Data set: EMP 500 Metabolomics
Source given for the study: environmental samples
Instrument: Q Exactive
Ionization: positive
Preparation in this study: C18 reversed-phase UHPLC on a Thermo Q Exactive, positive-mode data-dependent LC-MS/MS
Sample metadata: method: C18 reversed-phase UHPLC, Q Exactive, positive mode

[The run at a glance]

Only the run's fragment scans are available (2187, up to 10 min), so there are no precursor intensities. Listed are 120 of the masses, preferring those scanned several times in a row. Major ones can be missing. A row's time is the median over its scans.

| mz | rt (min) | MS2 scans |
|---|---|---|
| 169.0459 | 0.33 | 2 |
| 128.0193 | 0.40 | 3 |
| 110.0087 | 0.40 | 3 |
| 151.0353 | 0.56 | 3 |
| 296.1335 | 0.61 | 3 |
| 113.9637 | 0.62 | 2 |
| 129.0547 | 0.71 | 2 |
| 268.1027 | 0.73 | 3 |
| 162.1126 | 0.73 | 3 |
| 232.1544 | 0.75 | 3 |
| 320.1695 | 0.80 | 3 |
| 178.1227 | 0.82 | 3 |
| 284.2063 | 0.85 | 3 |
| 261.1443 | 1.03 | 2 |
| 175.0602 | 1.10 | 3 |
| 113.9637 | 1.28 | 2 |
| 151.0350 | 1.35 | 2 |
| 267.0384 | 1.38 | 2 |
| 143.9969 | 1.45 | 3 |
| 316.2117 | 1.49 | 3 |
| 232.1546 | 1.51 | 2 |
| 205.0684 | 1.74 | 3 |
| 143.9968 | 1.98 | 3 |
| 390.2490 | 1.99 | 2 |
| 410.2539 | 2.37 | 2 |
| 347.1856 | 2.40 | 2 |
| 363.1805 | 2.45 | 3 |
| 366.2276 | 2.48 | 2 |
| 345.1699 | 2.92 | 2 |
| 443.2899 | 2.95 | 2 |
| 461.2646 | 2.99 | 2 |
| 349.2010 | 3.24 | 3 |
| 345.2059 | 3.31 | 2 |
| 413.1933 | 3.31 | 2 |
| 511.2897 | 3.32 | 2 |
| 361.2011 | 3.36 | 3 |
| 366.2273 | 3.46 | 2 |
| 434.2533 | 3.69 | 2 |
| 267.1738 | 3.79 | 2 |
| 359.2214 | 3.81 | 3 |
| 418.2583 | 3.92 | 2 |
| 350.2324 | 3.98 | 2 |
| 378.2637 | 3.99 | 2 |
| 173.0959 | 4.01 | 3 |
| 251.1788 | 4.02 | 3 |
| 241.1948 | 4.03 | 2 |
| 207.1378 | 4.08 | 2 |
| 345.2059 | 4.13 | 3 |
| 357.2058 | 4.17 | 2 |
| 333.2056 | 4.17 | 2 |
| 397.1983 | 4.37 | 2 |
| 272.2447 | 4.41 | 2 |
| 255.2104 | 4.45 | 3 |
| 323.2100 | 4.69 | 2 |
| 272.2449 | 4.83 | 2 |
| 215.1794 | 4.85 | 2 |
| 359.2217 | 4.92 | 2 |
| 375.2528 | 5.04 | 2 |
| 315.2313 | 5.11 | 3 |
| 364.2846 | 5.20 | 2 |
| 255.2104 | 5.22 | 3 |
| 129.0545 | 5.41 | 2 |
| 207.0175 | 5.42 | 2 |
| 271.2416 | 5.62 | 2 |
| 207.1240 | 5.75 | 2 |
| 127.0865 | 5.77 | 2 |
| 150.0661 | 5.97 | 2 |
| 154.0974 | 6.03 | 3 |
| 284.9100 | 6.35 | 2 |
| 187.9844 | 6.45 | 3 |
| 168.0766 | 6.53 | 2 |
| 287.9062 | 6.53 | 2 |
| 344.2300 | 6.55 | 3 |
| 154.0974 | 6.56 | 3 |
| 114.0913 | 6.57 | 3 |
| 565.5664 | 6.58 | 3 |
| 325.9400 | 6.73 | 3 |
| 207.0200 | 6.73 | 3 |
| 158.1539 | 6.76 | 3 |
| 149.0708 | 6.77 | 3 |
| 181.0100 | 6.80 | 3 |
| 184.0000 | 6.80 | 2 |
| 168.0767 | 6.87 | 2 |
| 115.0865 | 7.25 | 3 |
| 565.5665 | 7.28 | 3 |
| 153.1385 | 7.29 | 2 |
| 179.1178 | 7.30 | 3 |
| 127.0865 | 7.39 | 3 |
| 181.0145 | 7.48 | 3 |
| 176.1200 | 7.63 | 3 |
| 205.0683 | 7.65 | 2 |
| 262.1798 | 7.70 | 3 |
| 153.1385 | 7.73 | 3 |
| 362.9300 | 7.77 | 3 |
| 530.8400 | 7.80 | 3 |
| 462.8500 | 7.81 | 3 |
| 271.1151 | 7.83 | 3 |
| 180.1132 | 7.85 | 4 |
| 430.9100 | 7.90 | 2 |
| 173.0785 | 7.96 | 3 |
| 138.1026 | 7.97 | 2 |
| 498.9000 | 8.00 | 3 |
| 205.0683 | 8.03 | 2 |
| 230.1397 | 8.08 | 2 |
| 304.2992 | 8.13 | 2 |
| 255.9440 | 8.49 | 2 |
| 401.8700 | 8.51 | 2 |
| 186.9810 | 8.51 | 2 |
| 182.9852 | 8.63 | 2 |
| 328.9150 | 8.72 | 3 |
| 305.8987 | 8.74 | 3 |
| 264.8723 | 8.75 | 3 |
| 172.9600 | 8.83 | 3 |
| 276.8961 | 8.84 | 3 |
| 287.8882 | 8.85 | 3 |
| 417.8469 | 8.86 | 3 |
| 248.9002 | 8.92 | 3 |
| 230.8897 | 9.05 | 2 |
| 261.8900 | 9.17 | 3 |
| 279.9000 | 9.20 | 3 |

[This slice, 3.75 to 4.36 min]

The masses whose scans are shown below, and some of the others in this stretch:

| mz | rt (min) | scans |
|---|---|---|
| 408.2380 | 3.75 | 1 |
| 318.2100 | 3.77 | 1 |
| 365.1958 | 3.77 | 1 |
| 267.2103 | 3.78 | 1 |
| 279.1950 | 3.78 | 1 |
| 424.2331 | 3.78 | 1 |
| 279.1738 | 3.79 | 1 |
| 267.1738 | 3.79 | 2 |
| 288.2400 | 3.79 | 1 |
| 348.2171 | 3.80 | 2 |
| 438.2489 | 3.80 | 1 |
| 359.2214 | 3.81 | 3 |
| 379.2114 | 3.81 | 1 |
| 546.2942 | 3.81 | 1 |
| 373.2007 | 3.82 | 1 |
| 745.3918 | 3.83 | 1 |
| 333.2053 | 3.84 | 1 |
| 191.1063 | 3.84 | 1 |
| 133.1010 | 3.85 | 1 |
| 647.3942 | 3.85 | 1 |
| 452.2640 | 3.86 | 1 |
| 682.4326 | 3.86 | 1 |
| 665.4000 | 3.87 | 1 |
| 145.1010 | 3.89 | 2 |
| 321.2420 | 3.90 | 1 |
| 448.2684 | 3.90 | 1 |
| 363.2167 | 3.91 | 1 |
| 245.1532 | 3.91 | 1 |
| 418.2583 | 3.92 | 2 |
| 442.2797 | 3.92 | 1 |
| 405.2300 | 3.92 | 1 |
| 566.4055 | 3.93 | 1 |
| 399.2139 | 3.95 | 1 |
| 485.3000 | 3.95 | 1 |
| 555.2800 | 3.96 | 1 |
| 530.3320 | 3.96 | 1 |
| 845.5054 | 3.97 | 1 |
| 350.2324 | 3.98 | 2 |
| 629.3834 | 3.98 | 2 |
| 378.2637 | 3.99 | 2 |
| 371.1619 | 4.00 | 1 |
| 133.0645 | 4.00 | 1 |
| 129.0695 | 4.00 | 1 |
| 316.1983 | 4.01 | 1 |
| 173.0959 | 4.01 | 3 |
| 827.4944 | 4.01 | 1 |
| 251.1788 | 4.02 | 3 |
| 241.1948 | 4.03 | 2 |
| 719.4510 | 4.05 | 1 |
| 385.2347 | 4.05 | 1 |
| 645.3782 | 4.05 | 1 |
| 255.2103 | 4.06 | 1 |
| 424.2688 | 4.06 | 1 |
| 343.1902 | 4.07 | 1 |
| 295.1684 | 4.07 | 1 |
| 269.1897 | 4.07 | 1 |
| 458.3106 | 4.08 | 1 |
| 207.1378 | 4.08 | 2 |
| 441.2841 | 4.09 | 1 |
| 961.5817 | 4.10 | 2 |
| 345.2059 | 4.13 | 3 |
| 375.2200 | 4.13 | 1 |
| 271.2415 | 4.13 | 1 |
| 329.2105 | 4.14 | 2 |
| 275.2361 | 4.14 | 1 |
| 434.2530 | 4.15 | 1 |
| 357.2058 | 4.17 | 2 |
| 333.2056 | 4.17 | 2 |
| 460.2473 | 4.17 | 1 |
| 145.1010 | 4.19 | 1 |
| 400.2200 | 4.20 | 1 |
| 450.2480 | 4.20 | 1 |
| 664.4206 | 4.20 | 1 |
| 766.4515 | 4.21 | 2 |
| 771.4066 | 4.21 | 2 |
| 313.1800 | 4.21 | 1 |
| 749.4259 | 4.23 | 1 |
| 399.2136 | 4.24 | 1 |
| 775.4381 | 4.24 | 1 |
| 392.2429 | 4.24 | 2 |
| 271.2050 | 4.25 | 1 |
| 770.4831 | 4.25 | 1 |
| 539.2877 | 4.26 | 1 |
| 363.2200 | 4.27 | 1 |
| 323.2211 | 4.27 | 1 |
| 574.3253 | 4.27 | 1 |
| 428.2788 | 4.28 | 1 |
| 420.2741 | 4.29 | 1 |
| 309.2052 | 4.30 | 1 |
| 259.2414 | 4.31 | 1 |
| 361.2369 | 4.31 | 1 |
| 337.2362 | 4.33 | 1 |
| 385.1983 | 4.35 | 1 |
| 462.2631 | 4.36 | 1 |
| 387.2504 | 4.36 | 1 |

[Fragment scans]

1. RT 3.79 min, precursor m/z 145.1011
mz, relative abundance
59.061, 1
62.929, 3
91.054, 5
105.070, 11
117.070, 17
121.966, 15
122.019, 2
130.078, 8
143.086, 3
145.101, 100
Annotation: The ion is C11H13+. (p = 1.00).
Assigned peaks: 145.101 C11H13+ (precursor) | 130.078 C10H10+• | 117.070 C9H9+ (C2H4 lost) | 105.070 C8H9+ (C3H4 lost) | 91.054 C7H7+ (C4H6 lost)

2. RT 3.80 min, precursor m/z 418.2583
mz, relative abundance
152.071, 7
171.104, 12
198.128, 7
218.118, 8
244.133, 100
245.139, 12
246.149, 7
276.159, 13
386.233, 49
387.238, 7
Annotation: Ion C24H36NO5+, likely [M+H]+ of C24H35NO5; structure open. (p = 0.85).
Assigned peaks: 386.233 C23H32NO4+ (CH4O lost) | 276.159 C16H22NO3+ (C8H14O2 lost) | 246.149 C15H20NO2+ (C9H16O3 lost) | 244.133 C15H18NO2+ (C9H18O3 lost) | 218.118 C13H16NO2+ | 198.128 C14H16N+ | 171.104 C12H13N+• | 152.071 C8H10NO2+

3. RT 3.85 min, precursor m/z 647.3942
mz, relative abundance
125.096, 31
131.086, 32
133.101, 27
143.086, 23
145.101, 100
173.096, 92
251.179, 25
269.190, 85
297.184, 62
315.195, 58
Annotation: Formula candidates: C40H55O7+ 0.57. The first would be C40H54O7 as [M+H]+. Assuming C40H55O7+: peaks explained: 315.195 C20H27O3+, 297.184 C20H25O2+, 269.190 C19H25O+, 251.179 C19H23+, 173.096 C12H13O+, 145.101 C11H13+, 143.086 C11H11+, 133.101 C10H13+, 131.086 C10H11+, 125.096 C8H13O+.

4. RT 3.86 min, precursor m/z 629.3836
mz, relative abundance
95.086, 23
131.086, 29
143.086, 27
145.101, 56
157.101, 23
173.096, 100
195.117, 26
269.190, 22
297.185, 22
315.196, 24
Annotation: Best ion formula, uncertain: C40H53O6+. (p = 0.63).
Assigned peaks: 315.196 C20H27O3+ | 297.185 C20H25O2+ | 269.190 C19H25O+ | 195.117 C15H15+ | 173.096 C12H13O+ | 157.101 C12H13+ | 145.101 C11H13+ | 143.086 C11H11+ | 131.086 C10H11+ | 95.086 C7H11+

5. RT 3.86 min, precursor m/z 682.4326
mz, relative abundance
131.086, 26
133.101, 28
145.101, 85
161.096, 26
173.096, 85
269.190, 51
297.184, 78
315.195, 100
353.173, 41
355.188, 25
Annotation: Small ions: 145.101 C11H13+, 133.101 C10H13+, 131.086 C10H11+.

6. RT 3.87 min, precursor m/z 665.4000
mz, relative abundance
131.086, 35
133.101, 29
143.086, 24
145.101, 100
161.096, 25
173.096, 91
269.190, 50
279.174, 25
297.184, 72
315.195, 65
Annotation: Small ions: 145.101 C11H13+, 143.086 C11H11+, 133.101 C10H13+, 131.086 C10H11+. Formula candidates: C35H57N2O10+ 0.14.

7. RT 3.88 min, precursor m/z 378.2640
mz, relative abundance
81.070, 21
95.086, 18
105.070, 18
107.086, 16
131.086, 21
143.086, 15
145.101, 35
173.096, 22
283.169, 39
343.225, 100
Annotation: Ion C22H36NO4+, likely [M+NH4]+ of C22H32O4; structure open. (p = 0.85).
Assigned peaks: 283.169 C19H23O2+ | 173.096 C12H13O+ | 145.101 C11H13+ | 143.086 C11H11+ | 131.086 C10H11+ | 107.086 C8H11+ | 105.070 C8H9+ | 95.086 C7H11+ | 81.070 C6H9+
Possible structures for C22H32O4 [M+NH4]+ (probability): Iloprost, CC#CCC(C)C(O)C=CC1C(O)CC2CC(=CCCCC(=O)O)CC21: 46% | none of these: 54%

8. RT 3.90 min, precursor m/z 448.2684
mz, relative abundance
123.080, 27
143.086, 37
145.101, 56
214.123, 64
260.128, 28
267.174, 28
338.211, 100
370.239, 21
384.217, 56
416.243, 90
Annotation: Ion C25H38NO6+, likely [M+H]+ of C25H37NO6; structure open. (p = 0.83).
Assigned peaks: 416.243 C24H34NO5+ (CH4O lost) | 384.217 C23H30NO4+ | 370.239 C23H32NO3+ (C2H6O3 lost) | 338.211 C22H28NO2+ | 267.174 C19H23O+ (C6H15NO5 lost) | 260.128 C15H18NO3+ (C10H20O3 lost) | 214.123 C14H16NO+ | 145.101 C11H13+ | 143.086 C11H11+ | 123.080 C8H11O+

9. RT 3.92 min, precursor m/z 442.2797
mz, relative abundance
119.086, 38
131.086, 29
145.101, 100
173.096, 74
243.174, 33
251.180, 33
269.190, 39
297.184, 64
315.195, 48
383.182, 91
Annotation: Best ion formula, uncertain: C23H40NO7+. (p = 0.64).
Assigned peaks: 315.195 C20H27O3+ | 297.184 C20H25O2+ | 243.174 C17H23O+ | 173.096 C12H13O+ | 145.101 C11H13+ | 131.086 C10H11+ | 119.086 C9H11+

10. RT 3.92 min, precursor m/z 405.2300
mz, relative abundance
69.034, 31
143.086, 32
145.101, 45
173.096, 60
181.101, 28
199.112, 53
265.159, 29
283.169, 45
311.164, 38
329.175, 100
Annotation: Small ions: 145.101 C11H13+, 143.086 C11H11+, 69.034 C4H5O+.

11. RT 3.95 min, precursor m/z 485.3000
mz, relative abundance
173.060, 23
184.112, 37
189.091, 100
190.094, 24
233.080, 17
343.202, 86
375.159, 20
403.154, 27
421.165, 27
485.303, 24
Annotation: Best ion formula, uncertain: C28H41N2O5+. (p = 0.75).
Assigned peaks: 485.303 C28H41N2O5+ (precursor) | 343.202 C20H27N2O3+ (C8H14O2 lost) | 233.080 C13H13O4+ | 189.091 C12H13O2+ | 184.112 C13H14N+ | 173.060 C11H9O2+
Possible structures for C28H37NO5 [M+NH4]+ (probability): CC(C)N(Cc1ccccc1OCCCCCC(=O)O)C(=O)c1ccc(C2CCCCO2)cc1: 15% | none of these: 85%

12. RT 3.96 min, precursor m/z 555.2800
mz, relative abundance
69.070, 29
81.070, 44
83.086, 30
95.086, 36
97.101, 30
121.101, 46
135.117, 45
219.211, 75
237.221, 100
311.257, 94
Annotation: Ion C25H47O11S+, likely [M+H]+ of C25H46O11S; structure open. (p = 0.86).
Assigned peaks: 311.257 C19H35O3+ | 237.221 C16H29O+ | 219.211 C16H27+ | 135.117 C10H15+ | 121.101 C9H13+ | 97.101 C7H13+ | 95.086 C7H11+ | 83.086 C6H11+ | 81.070 C6H9+ | 69.070 C5H9+

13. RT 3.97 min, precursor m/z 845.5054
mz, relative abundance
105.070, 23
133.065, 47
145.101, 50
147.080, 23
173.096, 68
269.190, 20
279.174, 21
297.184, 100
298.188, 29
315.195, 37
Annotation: Small ions: 145.101 C11H13+, 105.070 C8H9+.

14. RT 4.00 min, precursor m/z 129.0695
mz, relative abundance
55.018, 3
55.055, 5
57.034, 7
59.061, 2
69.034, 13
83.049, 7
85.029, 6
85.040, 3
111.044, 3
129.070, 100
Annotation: Small ions: 55.055 C4H7+.

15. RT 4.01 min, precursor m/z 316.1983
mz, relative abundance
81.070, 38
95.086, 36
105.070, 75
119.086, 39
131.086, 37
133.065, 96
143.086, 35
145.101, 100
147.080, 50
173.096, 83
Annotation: The ion is C20H27O3+. The selected precursor is its M+1 isotope peak. (p = 0.96)

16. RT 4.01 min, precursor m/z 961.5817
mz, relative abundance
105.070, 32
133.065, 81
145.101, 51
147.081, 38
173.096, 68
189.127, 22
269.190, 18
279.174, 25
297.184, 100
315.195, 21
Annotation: Small ions: 145.101 C11H13+, 105.070 C8H9+.

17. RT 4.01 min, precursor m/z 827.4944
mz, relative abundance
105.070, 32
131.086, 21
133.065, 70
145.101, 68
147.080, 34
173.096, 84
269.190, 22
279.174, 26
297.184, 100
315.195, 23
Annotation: Small ions: 145.101 C11H13+, 131.086 C10H11+, 105.070 C8H9+.

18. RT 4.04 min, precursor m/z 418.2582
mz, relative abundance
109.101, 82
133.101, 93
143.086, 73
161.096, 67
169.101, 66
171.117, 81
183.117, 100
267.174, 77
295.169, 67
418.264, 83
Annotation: Formula candidates: C24H36NO5+ 0.70. Assuming C24H36NO5+: assigned product ions: 267.174 C19H23O+, 183.117 C14H15+, 171.117 C13H15+, 169.101 C13H13+, 161.096 C11H13O+, 143.086 C11H11+, 133.101 C10H13+, 109.101 C8H13+.

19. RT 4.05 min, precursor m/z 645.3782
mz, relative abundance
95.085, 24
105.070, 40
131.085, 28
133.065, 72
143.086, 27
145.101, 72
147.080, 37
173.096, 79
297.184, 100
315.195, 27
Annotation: Formula candidates: C40H53O7+ 0.64. The first would be C40H52O7 as [M+H]+. Assuming C40H53O7+: assigned ions: 315.195 C20H27O3+, 297.184 C20H25O2+, 173.096 C12H13O+, 147.080 C10H11O+, 145.101 C11H13+, 143.086 C11H11+, 133.065 C9H9O+, 131.085 C10H11+, 105.070 C8H9+, 95.085 C7H11+.

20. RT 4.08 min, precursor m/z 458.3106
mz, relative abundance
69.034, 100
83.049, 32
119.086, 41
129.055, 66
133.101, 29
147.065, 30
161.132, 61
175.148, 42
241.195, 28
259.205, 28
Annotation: A weak lead: FA 18:4 ester of mannitol, C24H40O7, [M+NH4]+. (p = 0.58).
Assigned peaks: 241.195 C18H25+ | 175.148 C13H19+ | 161.132 C12H17+ | 147.065 C6H11O4+ | 133.101 C10H13+ | 129.055 C6H9O3+ | 119.086 C9H11+ | 83.049 C5H7O+ | 69.034 C4H5O+

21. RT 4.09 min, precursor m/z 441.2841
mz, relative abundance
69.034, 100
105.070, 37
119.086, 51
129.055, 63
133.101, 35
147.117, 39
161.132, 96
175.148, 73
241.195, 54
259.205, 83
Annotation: Elutes with scan 20, and together they fit one molecule, C24H40O7, as [M+NH4]+ there and [M+H]+ here. A weak lead: FA 18:4 ester of mannitol, C24H40O7, [M+H]+. (p = 0.64).
Assigned peaks: 259.205 C18H27O+ (C6H14O6 lost) | 241.195 C18H25+ | 175.148 C13H19+ | 161.132 C12H17+ | 147.117 C11H15+ | 133.101 C10H13+ | 129.055 C6H9O3+ | 119.086 C9H11+ | 105.070 C8H9+ | 69.034 C4H5O+

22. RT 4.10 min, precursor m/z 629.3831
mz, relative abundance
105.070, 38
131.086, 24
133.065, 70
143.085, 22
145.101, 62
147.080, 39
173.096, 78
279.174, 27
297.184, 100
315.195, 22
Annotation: Best ion formula, uncertain: C40H53O6+. (p = 0.63).
Assigned peaks: 315.195 C20H27O3+ | 297.184 C20H25O2+ | 279.174 C20H23O+ | 173.096 C12H13O+ | 147.080 C10H11O+ | 145.101 C11H13+ | 143.085 C11H11+ | 133.065 C9H9O+ | 131.086 C10H11+ | 105.070 C8H9+

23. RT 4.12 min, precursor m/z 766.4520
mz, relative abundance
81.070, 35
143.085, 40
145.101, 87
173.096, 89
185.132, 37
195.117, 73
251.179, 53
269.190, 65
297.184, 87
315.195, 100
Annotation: Ion C44H64NO10+, likely [2M+NH4]+ of C22H30O5; structure open. This ion alone may not settle the call. (p = 0.75).
Assigned peaks: 315.195 C20H27O3+ | 297.184 C20H25O2+ | 269.190 C19H25O+ | 251.179 C19H23+ | 195.117 C15H15+ | 185.132 C14H17+ | 173.096 C12H13O+ | 145.101 C11H13+ | 143.085 C11H11+ | 81.070 C6H9+

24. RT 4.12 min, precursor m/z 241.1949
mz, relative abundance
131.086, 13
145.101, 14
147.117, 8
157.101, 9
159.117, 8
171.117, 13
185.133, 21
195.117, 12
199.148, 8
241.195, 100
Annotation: Ion C18H25+, likely [M+H-2H2O]+ of C18H28O2; structure open. (p = 0.80).
Assigned peaks: 241.195 C18H25+ (precursor) | 199.148 C15H19+ (C3H6 lost) | 185.133 C14H17+ (C4H8 lost) | 171.117 C13H15+ (C5H10 lost) | 159.117 C12H15+ (C6H10 lost) | 157.101 C12H13+ (C6H12 lost) | 147.117 C11H15+ (C7H10 lost) | 145.101 C11H13+ (C7H12 lost) | 131.086 C10H11+ (C8H14 lost)
Possible structures (probability): 19 norandrosterone, CC12CCC3C4CCC(O)CC4CCC3C1CCC2=O as [M+H-2H2O]+: 26% | CC1=C2CCC3C4=C(CCC3C2CC1)CC(O)CC4 as [M+H-H2O]+: 8% | CC12CCC3C4=C(CCCC4)CCC3C1CCC2=O as [M+H-H2O]+: 3% | none of these: 63%

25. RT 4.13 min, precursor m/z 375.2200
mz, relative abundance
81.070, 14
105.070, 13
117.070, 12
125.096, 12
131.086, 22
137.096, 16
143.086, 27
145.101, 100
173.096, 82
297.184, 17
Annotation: Small ions: 145.101 C11H13+, 143.086 C11H11+, 131.086 C10H11+, 117.070 C9H9+, 105.070 C8H9+, 81.070 C6H9+. Formula candidates: C22H32ClN2O+ 0.09.

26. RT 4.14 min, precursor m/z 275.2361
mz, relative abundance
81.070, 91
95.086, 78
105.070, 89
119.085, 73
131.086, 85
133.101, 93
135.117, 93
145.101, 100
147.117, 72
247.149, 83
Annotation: The ion is C19H31O+. (p = 1.00).
Assigned peaks: 147.117 C11H15+ (C8H16O lost) | 145.101 C11H13+ (C8H18O lost) | 135.117 C10H15+ (C9H16O lost) | 133.101 C10H13+ (C9H18O lost) | 131.086 C10H11+ (C9H20O lost) | 119.085 C9H11+ (C10H20O lost) | 105.070 C8H9+ (C11H22O lost) | 95.086 C7H11+ (C12H20O lost) | 81.070 C6H9+ (C13H22O lost)

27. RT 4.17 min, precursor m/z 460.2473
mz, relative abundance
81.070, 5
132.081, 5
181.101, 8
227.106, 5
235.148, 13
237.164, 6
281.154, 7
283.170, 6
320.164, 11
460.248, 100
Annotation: Formula candidates: C29H34NO4+ 0.74; C21H38N3O6S+ 0.23. Assuming C29H34NO4+: fragment formulas: 320.164 C21H22NO2+, 283.170 C19H23O2+, 281.154 C19H21O2+, 237.164 C18H21+, 235.148 C18H19+, 227.106 C15H15O2+, 181.101 C14H13+, 132.081 C9H10N+, 81.070 C6H9+.

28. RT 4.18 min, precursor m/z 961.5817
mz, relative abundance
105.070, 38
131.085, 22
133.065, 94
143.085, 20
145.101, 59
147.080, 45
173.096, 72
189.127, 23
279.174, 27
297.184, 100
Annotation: Small ions: 145.101 C11H13+, 143.085 C11H11+, 131.085 C10H11+, 105.070 C8H9+.

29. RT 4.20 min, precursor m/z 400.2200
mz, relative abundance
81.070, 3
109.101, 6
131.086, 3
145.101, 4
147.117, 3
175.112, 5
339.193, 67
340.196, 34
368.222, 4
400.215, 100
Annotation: Best ion formula, uncertain: C24H31O5+. The selected precursor is its M+1 isotope peak.

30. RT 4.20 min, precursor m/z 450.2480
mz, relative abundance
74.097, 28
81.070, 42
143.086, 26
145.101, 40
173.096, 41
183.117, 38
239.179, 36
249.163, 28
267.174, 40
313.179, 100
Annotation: The ion is C24H36NO7+. (p = 1.00).
Assigned peaks: 313.179 C20H25O3+ (C4H11NO4 lost) | 267.174 C19H23O+ (C5H13NO6 lost) | 239.179 C18H23+ | 183.117 C14H15+ | 173.096 C12H13O+ | 145.101 C11H13+ | 143.086 C11H11+ | 81.070 C6H9+

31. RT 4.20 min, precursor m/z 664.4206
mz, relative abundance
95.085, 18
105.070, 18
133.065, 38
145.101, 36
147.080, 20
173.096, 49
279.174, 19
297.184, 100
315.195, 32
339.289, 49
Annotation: Small ions: 145.101 C11H13+, 105.070 C8H9+, 95.085 C7H11+. Formula candidates: C40H58NO7+ 0.45.

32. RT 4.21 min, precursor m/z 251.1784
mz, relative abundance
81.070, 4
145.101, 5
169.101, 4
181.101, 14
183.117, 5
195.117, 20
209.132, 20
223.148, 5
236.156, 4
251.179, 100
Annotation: The ion is C19H23+. (p = 0.94).
Assigned peaks: 251.179 C19H23+ (precursor) | 236.156 C18H20+• | 223.148 C17H19+ (C2H4 lost) | 209.132 C16H17+ (C3H6 lost) | 195.117 C15H15+ (C4H8 lost) | 183.117 C14H15+ (C5H8 lost) | 181.101 C14H13+ (C5H10 lost) | 169.101 C13H13+ (C6H10 lost) | 145.101 C11H13+ (C8H10 lost) | 81.070 C6H9+ (C13H14 lost)

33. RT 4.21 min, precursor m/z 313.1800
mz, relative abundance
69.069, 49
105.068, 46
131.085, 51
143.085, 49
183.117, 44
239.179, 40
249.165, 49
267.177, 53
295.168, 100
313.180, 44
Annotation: The ion is C20H25O3+. May be an in-source fragment. (p = 1.00).
Assigned peaks: 313.180 C20H25O3+ (precursor) | 295.168 C20H23O2+ (H2O lost) | 239.179 C18H23+ (C2H2O3 lost) | 183.117 C14H15+ (C6H10O3 lost) | 143.085 C11H11+ (C9H14O3 lost) | 131.085 C10H11+ (C10H14O3 lost) | 69.069 C5H9+

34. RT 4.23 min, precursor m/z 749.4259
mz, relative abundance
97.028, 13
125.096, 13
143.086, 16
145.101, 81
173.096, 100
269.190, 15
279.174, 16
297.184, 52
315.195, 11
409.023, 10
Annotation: Appears at about the same time as scan 23, and the two masses fit one molecule, C22H30O5, as [2M+NH4]+ there and [2M+H]+ here. That would make the ion C44H61O10+.
Assigned peaks: 315.195 C20H27O3+ | 297.184 C20H25O2+ | 279.174 C20H23O+ | 269.190 C19H25O+ | 173.096 C12H13O+ | 145.101 C11H13+ | 143.086 C11H11+ | 125.096 C8H13O+ | 97.028 C5H5O2+

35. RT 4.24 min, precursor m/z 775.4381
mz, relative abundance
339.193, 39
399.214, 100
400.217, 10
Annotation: The ion is C44H64NaO10+. (p = 0.90).
Assigned peaks: 399.214 C22H32NaO5+ | 339.193 C20H28NaO3+

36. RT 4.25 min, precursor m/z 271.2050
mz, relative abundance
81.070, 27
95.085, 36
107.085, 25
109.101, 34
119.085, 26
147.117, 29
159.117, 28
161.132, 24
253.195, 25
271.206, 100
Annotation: The ion is C19H27O+. (p = 1.00).
Assigned peaks: 271.206 C19H27O+ (precursor) | 253.195 C19H25+ (H2O lost) | 161.132 C12H17+ (C7H10O lost) | 159.117 C12H15+ (C7H12O lost) | 147.117 C11H15+ (C8H12O lost) | 119.085 C9H11+ (C10H16O lost) | 109.101 C8H13+ (C11H14O lost) | 107.085 C8H11+ (C11H16O lost) | 95.085 C7H11+ (C12H16O lost) | 81.070 C6H9+ (C13H18O lost)

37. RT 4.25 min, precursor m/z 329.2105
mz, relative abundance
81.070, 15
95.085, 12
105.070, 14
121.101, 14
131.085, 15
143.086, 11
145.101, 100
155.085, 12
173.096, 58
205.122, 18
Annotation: The ion is C21H29O3+. (p = 1.00).
Assigned peaks: 205.122 C13H17O2+ (C8H12O lost) | 173.096 C12H13O+ (C9H16O2 lost) | 155.085 C12H11+ (C9H18O3 lost) | 145.101 C11H13+ (C10H16O3 lost) | 143.086 C11H11+ (C10H18O3 lost) | 131.085 C10H11+ (C11H18O3 lost) | 121.101 C9H13+ | 105.070 C8H9+ | 95.085 C7H11+ | 81.070 C6H9+

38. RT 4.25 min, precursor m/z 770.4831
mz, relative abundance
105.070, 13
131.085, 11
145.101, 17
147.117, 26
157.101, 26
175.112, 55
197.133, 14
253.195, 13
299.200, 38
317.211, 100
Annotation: Best ion formula, uncertain: C44H68NO10+. (p = 0.50).
Assigned peaks: 317.211 C20H29O3+ | 299.200 C20H27O2+ | 253.195 C19H25+ | 197.133 C15H17+ | 175.112 C12H15O+ | 157.101 C12H13+ | 147.117 C11H15+ | 145.101 C11H13+ | 131.085 C10H11+ | 105.070 C8H9+

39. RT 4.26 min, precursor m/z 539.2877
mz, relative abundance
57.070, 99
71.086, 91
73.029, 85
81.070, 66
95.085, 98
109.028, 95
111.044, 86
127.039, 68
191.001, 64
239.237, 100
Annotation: The ion is C25H47O10S+. This ion alone may not settle the call. (p = 0.92).
Assigned peaks: 239.237 C16H31O+ | 191.001 C6H7O5S+ | 127.039 C6H7O3+ | 111.044 C6H7O2+ | 109.028 C6H5O2+ | 95.085 C7H11+ | 81.070 C6H9+ | 73.029 C3H5O2+ | 71.086 C5H11+ | 57.070 C4H9+

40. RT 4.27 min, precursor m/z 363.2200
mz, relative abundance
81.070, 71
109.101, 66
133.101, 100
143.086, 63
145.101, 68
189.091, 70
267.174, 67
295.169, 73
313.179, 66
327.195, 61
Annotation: Small ions: 145.101 C11H13+, 143.086 C11H11+, 133.101 C10H13+, 109.101 C8H13+, 81.070 C6H9+.

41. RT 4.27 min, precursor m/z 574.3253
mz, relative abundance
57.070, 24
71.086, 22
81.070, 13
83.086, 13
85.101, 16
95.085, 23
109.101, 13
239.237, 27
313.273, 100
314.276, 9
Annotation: A weak lead: SQMG 16:0, C25H48O11S, [M+NH4]+. (p = 0.68).
Assigned peaks: 313.273 C19H37O3+ | 239.237 C16H31O+ | 109.101 C8H13+ | 95.085 C7H11+ | 85.101 C6H13+ | 83.086 C6H11+ | 81.070 C6H9+ | 71.086 C5H11+ | 57.070 C4H9+

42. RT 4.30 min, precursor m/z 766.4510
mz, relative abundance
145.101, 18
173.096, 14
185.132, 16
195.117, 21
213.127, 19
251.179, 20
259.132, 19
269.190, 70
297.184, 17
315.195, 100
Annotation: Best ion formula, uncertain: C44H64NO10+. This ion alone may not settle the call. (p = 0.80).
Assigned peaks: 315.195 C20H27O3+ | 297.184 C20H25O2+ | 269.190 C19H25O+ | 259.132 C16H19O3+ | 251.179 C19H23+ | 213.127 C15H17O+ | 195.117 C15H15+ | 185.132 C14H17+ | 173.096 C12H13O+ | 145.101 C11H13+

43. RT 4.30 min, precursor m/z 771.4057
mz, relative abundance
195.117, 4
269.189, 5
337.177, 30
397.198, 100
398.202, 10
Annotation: Comes out with scan 23, and the two masses fit one molecule, C22H30O5, as [2M+NH4]+ there and [2M+Na]+ here. The ion is then C44H60NaO10+.
Assigned peaks: 397.198 C22H30NaO5+ | 337.177 C20H26NaO3+ | 269.189 C19H25O+ | 195.117 C15H15+

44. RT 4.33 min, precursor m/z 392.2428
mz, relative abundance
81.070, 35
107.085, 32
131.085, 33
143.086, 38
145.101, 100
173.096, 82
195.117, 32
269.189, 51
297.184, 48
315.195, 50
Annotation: Ion C22H34NO5+, likely [M+NH4]+ of C22H30O5; structure open. (p = 0.98).
Assigned peaks: 315.195 C20H27O3+ (C2H7NO2 lost) | 297.184 C20H25O2+ | 269.189 C19H25O+ (C3H9NO4 lost) | 195.117 C15H15+ | 173.096 C12H13O+ | 145.101 C11H13+ | 143.086 C11H11+ | 131.085 C10H11+ | 107.085 C8H11+ | 81.070 C6H9+
Possible structures for C22H30O5 [M+NH4]+ (probability): CC(=O)OC1OC(=O)C(CCC=C(C)C)C2CCC(C)=CCC=C(C=O)C12: 30% | none of these: 70%

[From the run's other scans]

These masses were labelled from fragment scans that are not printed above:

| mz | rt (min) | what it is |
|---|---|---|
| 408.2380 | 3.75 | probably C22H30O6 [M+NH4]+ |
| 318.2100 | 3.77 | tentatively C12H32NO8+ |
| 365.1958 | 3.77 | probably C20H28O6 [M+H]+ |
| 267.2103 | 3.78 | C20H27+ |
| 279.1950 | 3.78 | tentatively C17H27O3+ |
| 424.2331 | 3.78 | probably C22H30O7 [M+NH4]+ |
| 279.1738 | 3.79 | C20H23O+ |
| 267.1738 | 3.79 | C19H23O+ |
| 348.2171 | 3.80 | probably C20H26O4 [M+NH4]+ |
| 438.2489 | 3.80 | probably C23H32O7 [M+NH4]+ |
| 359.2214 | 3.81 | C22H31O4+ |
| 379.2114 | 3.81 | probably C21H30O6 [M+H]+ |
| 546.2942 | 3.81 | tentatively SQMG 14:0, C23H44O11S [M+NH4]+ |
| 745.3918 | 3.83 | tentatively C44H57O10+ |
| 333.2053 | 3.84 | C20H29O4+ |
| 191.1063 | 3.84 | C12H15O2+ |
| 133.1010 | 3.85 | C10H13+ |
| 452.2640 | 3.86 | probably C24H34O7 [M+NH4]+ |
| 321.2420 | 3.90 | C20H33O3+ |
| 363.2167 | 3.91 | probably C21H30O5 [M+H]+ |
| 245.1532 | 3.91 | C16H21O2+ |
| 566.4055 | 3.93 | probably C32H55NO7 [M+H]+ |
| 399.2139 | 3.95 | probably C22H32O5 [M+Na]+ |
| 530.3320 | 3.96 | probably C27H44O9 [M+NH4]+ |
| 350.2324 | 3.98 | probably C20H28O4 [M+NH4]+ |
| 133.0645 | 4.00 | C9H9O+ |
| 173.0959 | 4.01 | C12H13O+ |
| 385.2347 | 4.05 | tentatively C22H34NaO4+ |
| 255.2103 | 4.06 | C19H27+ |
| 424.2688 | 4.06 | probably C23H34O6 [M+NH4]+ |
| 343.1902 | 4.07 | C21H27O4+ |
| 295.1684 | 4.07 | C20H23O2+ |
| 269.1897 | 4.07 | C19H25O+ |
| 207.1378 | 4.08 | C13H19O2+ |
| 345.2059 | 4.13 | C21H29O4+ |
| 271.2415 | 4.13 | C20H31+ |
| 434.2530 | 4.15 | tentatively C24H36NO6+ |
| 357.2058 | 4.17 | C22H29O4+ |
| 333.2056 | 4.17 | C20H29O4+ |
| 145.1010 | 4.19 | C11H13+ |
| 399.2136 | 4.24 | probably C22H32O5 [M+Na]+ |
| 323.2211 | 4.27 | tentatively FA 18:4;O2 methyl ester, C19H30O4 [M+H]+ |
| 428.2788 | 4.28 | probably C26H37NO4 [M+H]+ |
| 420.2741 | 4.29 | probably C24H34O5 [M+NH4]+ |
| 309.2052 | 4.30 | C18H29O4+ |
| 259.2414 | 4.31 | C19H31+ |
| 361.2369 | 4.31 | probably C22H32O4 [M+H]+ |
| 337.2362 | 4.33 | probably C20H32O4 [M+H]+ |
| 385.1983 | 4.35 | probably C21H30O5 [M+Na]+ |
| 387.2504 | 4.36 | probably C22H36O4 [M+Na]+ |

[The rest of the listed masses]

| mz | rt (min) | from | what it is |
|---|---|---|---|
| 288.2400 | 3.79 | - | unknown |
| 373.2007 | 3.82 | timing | probably [M+H-H2O]+ of the molecule that gives 408.2380 (C22H30O6) |
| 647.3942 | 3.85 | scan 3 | unknown |
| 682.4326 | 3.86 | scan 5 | unknown |
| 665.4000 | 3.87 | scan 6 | unknown |
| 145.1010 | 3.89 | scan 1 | C11H13+ |
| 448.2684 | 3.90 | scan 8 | probably C25H37NO6 [M+H]+ |
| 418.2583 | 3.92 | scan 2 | probably C24H35NO5 [M+H]+ |
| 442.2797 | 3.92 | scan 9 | tentatively C23H40NO7+ |
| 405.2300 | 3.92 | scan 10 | unknown |
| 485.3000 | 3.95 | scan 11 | tentatively C28H41N2O5+ |
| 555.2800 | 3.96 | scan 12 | probably C25H46O11S [M+H]+ |
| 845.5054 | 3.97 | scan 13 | unknown |
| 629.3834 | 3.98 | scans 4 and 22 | tentatively C40H53O6+ |
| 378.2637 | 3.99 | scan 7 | probably C22H32O4 [M+NH4]+ |
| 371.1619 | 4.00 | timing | probably [M+K]+ of the molecule that gives 350.2324 (C20H28O4) |
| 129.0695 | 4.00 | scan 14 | unknown |
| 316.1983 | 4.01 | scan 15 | perhaps an isotope peak of C20H27O3+ |
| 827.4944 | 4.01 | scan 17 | unknown |
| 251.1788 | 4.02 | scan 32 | C19H23+ |
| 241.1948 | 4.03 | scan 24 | probably C18H28O2 [M+H-2H2O]+ |
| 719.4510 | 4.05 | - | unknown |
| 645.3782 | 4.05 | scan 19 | unknown |
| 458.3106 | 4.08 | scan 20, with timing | probably [M+NH4]+ of the molecule that gives 441.2841 (tentatively FA 18:4 ester of mannitol) |
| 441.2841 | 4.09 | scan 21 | tentatively FA 18:4 ester of mannitol, C24H40O7 [M+H]+ |
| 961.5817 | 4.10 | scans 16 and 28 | unknown |
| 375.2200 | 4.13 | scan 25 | unknown |
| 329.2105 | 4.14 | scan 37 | C21H29O3+ |
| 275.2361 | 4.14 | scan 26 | C19H31O+ |
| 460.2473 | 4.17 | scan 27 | unknown |
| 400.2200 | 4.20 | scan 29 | perhaps an isotope peak of C24H31O5+ |
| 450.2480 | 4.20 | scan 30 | C24H36NO7+ |
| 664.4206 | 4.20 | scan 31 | unknown |
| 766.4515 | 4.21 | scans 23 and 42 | probably C22H30O5 [2M+NH4]+ |
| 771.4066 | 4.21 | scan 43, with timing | probably [2M+Na]+ of the molecule that gives 766.4515 (C22H30O5) |
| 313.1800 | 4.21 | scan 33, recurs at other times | C20H25O3+ (perhaps background, or a peak's tail) |
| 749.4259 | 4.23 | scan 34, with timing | probably [2M+H]+ of the molecule that gives 766.4515 (C22H30O5) |
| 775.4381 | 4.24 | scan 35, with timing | probably [2M+Na]+ of the molecule that gives 399.2136 (C22H32O5) |
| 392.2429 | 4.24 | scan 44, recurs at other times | probably C22H30O5 [M+NH4]+ (perhaps background, or a peak's tail) |
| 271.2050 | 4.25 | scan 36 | C19H27O+ |
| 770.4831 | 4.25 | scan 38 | tentatively C44H68NO10+ |
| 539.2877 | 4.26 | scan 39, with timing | probably [M+H-H2O]+ of the molecule that gives 574.3253 (tentatively SQMG 16:0) |
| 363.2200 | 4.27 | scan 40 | unknown |
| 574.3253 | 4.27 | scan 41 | tentatively SQMG 16:0, C25H48O11S [M+NH4]+ |
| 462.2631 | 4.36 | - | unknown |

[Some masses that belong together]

- At 3.75 min, 2 masses probably come from one molecule, C22H30O6: 408.2380 [M+NH4]+ and 373.2007 [M+H-H2O]+.
- At 3.98 min, 2 masses probably come from one molecule, C20H28O4: 350.2324 [M+NH4]+ and 371.1619 [M+K]+.
- At 4.09 min, 2 masses probably come from one molecule, tentatively FA 18:4 ester of mannitol (C24H40O7): 441.2841 [M+H]+ and 458.3106 [M+NH4]+.
- At 4.21 min, 3 masses probably come from one molecule, C22H30O5: 766.4515 [2M+NH4]+, 749.4259 [2M+H]+ and 771.4066 [2M+Na]+.
- At 4.24 min, 2 masses probably come from one molecule, C22H32O5: 399.2136 [M+Na]+ and 775.4381 [2M+Na]+.
- At 4.27 min, 2 masses probably come from one molecule, tentatively SQMG 16:0 (C25H48O11S): 574.3253 [M+NH4]+ and 539.2877 [M+H-H2O]+.